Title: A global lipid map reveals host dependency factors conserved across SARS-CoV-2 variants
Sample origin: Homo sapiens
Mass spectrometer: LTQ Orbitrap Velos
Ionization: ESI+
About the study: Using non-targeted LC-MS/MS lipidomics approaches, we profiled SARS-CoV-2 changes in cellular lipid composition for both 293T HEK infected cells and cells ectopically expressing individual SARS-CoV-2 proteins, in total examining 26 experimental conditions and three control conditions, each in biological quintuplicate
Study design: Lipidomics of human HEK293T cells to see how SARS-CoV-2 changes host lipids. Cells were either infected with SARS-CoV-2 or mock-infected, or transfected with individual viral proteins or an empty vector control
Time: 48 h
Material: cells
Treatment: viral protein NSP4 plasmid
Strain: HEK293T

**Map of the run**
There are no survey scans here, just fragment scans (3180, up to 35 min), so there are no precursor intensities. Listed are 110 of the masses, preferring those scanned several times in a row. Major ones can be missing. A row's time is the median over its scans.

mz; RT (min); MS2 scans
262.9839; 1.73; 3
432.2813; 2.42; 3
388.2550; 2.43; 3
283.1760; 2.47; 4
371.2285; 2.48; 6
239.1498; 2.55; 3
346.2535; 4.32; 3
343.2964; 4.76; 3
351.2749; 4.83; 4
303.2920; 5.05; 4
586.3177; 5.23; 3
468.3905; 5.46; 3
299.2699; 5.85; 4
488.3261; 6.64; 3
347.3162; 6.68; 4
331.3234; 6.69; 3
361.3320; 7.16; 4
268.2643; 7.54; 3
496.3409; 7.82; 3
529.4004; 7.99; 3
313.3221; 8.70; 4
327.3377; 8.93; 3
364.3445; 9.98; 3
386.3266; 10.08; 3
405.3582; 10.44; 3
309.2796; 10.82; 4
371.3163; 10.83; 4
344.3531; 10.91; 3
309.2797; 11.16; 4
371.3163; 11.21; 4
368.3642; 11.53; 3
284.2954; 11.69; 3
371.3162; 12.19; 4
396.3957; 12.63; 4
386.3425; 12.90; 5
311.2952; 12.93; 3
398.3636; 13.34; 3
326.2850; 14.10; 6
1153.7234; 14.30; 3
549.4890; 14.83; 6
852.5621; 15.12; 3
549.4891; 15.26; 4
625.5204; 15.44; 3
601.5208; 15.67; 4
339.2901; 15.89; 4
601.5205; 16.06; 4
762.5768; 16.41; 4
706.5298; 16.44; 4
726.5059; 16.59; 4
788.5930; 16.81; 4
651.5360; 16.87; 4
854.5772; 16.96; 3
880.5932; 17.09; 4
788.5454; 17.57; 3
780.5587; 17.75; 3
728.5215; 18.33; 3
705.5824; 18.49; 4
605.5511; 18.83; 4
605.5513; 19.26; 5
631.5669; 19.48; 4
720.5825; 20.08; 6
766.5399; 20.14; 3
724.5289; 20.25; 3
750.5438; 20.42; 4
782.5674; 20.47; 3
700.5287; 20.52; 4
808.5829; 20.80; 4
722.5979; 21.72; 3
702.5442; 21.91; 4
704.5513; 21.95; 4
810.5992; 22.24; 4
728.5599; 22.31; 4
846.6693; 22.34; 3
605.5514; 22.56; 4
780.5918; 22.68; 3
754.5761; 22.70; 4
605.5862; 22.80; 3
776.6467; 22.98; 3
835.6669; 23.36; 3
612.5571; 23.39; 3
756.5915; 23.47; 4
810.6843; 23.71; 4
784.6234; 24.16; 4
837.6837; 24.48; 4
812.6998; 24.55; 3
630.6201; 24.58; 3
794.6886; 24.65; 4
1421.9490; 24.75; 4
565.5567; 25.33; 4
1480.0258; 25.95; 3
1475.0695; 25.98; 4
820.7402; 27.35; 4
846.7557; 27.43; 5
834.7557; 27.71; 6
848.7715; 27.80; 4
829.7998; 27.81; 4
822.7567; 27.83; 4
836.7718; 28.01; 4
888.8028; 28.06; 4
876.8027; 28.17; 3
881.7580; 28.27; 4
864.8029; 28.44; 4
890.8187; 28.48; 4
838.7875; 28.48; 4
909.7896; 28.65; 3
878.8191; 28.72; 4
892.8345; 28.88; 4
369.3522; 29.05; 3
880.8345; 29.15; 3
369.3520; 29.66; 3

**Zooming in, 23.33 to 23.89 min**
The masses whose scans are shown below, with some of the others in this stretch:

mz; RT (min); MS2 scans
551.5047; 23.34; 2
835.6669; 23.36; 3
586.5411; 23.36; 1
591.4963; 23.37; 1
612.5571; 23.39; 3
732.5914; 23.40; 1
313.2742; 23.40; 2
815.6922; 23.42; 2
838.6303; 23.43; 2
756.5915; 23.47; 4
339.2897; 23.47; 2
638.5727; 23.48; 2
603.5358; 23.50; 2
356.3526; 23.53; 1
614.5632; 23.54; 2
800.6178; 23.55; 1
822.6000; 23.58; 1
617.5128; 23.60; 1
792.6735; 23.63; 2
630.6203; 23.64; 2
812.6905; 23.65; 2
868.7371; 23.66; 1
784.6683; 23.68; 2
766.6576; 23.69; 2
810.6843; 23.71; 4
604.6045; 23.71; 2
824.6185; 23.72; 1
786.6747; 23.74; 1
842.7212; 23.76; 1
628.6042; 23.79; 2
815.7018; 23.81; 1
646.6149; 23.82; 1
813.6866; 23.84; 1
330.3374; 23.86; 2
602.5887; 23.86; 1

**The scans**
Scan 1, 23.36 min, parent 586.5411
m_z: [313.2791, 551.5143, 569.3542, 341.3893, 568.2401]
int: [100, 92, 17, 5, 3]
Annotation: Ion formula probably C35H72NO5+. Some main peaks are unassigned, so the spectrum may be mixed.

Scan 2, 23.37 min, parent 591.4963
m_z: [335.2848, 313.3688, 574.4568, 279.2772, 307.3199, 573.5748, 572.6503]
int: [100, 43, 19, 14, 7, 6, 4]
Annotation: The ion is C35H68NaO5+. Another ion of the same compound would help confirm this.

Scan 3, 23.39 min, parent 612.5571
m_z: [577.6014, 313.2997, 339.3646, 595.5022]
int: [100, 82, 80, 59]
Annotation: Ion formula probably C37H74NO5+.

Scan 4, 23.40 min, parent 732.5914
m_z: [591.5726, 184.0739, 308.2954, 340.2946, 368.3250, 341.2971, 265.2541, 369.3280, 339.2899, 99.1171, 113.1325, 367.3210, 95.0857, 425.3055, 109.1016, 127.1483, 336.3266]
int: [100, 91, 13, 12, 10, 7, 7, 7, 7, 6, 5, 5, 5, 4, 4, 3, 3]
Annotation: Ion formula probably C41H83NO7P+. (p = 0.81). Likely class: Glycerophospholipids.
Peaks: 591.5726 = C39H75O3+; 367.3210 = C23H43O3+; 339.2899 = C21H39O3+; 308.2954 = C20H38NO+; 265.2541 = C18H33O+; 184.0739 = C5H15NO4P+; 113.1325 = C8H17+; 99.1171 = C7H15+; 95.0857 = C7H11+

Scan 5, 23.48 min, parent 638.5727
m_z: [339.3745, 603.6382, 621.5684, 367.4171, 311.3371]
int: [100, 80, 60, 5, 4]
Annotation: Ion formula probably C39H76NO5+. Some main peaks are unassigned, so the spectrum may be mixed.

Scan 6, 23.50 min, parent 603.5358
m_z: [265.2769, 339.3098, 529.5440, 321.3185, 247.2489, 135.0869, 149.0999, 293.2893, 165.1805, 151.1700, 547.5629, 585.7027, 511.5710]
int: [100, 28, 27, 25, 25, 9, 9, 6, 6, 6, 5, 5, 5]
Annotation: Ion formula probably C39H71O4+. Some main peaks are unassigned, so the spectrum may be mixed.

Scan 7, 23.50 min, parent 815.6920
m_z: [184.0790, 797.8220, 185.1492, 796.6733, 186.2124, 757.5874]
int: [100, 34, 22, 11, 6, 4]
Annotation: Ion formula probably C47H94N2O6P+. The selected precursor is its M+2 isotope peak.

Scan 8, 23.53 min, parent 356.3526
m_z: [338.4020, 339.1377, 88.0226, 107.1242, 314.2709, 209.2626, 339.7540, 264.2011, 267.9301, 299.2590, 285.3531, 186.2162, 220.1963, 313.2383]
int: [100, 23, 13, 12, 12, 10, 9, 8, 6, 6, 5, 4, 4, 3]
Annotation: Ion formula probably C22H46NO2+. Some main peaks are unassigned, so the spectrum may be mixed.

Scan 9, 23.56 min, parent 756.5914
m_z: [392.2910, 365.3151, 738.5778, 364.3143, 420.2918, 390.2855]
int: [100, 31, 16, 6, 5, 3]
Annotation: The ion is C43H83NO7P+. This scan alone may not settle the call.

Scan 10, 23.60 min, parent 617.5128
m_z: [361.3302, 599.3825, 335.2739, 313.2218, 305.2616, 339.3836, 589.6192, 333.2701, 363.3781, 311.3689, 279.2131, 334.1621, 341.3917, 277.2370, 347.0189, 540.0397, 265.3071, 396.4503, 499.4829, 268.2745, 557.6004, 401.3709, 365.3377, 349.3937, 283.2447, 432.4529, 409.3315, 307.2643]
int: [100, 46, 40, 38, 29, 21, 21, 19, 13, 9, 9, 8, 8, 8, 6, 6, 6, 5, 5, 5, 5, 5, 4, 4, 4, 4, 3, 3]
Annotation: Ion formula probably C37H70NaO5+. Another ion of the same compound would help confirm this.

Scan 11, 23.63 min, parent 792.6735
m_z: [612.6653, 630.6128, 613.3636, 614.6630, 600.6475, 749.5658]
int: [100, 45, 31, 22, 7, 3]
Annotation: Ion formula probably C48H90NO7+.

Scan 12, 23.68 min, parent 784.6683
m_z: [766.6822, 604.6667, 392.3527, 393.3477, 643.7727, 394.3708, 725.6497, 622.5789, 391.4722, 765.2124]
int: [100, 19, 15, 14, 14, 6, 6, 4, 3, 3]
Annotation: Ion formula probably C46H90NO8+. This scan alone may not settle the call. Some main peaks are unassigned, so the spectrum may be mixed.

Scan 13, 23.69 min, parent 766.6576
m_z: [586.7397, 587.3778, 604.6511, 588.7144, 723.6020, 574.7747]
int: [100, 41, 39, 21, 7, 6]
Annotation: The ion is C46H88NO7+. This scan alone may not settle the call. Some main peaks are unassigned, so the spectrum may be mixed.

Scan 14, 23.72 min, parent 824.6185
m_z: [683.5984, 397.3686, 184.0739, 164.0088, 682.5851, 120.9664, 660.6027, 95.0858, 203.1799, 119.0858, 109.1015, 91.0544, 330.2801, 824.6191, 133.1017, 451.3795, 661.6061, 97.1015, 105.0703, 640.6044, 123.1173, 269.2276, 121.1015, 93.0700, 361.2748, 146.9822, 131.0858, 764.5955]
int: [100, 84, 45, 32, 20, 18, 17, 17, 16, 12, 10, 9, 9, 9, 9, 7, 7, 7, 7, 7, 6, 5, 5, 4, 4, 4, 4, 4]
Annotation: The ion is C47H87NO8P+. (p = 1.00). Likely class: Glycerophospholipids.
Peaks: 824.6191 = C47H87NO8P+ (precursor); 764.5955 = C45H83NO6P+; 683.5984 = C45H79O4+; 640.6044 = C43H78NO2+; 451.3795 = C28H51O4+; 397.3686 = C25H49O3+; 361.2748 = C23H37O3+; 330.2801 = C22H36NO+; 269.2276 = C20H29+; 203.1799 = C15H23+; 184.0739 = C5H15NO4P+; 133.1017 = C10H13+; 131.0858 = C10H11+; 123.1173 = C9H15+; 121.1015 = C9H13+; 119.0858 = C9H11+; 109.1015 = C8H13+; 105.0703 = C8H9+; 97.1015 = C7H13+; 95.0858 = C7H11+; 93.0700 = C7H9+; 91.0544 = C7H7+

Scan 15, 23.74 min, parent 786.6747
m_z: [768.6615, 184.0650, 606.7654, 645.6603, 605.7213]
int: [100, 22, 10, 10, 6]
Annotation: Ion formula probably C46H90NO8+. The selected precursor is its M+2 isotope peak.

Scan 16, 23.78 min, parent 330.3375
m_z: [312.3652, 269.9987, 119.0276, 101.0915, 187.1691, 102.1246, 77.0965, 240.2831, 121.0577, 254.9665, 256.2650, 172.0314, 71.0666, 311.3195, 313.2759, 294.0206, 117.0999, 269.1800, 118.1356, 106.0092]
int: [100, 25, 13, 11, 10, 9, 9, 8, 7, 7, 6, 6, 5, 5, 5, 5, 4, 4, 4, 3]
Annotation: Ion formula probably C20H44NO2+. Some main peaks are unassigned, so the spectrum may be mixed.

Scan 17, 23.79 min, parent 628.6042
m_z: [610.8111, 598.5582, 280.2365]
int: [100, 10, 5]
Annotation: The ion is C42H78NO2+. This scan alone may not settle the call. Some main peaks are unassigned, so the spectrum may be mixed.

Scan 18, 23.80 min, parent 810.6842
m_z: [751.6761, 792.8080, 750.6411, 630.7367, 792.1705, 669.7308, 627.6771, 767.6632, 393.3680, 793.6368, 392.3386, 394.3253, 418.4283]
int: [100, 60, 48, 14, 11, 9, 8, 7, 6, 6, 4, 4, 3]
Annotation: Ion formula probably C48H92NO8+. This scan alone may not settle the call.

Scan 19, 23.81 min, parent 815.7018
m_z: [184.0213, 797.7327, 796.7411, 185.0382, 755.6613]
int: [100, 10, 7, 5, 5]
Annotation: Ion formula probably C47H96N2O6P+. Some main peaks are unassigned, so the spectrum may be mixed.

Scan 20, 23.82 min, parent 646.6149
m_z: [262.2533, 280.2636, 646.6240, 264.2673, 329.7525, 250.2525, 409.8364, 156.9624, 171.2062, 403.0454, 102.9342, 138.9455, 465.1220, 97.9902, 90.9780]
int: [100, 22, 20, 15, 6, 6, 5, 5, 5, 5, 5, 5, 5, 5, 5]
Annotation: C42H80NO3+; most likely C42H79NO3 as [M+H]+. No structure assigned. This scan alone may not settle the call. (p = 0.88).
Peaks: 280.2636 = C18H34NO+; 262.2533 = C18H32N+; 250.2525 = C17H32N+

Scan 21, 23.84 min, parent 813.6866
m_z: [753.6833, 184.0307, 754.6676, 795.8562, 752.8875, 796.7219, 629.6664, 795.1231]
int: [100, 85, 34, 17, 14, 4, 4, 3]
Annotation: Ion formula probably C47H94N2O6P+. This scan alone may not settle the call.

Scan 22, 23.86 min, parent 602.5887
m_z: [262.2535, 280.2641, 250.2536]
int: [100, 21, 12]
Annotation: The ion is C40H76NO2+. (p = 1.00).
Peaks: 280.2641 = C18H34NO+; 262.2535 = C18H32N+; 250.2536 = C17H32N+

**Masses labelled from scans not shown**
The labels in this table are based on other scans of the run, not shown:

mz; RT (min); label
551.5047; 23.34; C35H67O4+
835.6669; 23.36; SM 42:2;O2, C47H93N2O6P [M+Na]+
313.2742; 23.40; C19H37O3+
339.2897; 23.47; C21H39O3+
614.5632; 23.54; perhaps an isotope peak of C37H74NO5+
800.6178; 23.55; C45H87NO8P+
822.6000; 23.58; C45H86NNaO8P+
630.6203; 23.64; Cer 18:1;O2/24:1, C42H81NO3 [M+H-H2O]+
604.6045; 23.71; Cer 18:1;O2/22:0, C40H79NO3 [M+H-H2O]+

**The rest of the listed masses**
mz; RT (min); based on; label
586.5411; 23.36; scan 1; tentatively C35H72NO5+ (the spectrum may be mixed)
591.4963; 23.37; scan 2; probably C35H68NaO5+
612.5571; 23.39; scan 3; tentatively C37H74NO5+
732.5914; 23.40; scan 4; tentatively C41H83NO7P+
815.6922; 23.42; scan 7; perhaps an isotope peak of C47H94N2O6P+
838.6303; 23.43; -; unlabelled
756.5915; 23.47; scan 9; probably C43H83NO7P+
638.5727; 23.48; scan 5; tentatively C39H76NO5+ (the spectrum may be mixed)
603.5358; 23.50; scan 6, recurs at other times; tentatively C39H71O4+ (the spectrum may be mixed) (perhaps background, or a peak's tail)
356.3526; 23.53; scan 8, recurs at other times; tentatively C22H46NO2+ (the spectrum may be mixed) (perhaps background, or a peak's tail)
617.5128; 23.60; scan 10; tentatively C37H70NaO5+
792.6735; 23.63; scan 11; tentatively C48H90NO7+
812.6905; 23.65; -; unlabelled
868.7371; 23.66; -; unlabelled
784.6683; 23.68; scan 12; tentatively C46H90NO8+ (the spectrum may be mixed)
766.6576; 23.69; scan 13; probably C46H88NO7+ (the spectrum may be mixed)
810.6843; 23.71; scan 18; tentatively C48H92NO8+
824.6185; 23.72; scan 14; C47H87NO8P+
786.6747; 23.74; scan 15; perhaps an isotope peak of C46H90NO8+
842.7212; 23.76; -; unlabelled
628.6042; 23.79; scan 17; probably C42H78NO2+ (the spectrum may be mixed)
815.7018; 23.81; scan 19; tentatively C47H96N2O6P+ (the spectrum may be mixed)
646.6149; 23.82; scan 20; probably C42H79NO3 [M+H]+
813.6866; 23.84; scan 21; tentatively C47H94N2O6P+
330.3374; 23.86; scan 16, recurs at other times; tentatively C20H44NO2+ (the spectrum may be mixed) (perhaps background, or a peak's tail)
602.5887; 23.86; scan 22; C40H76NO2+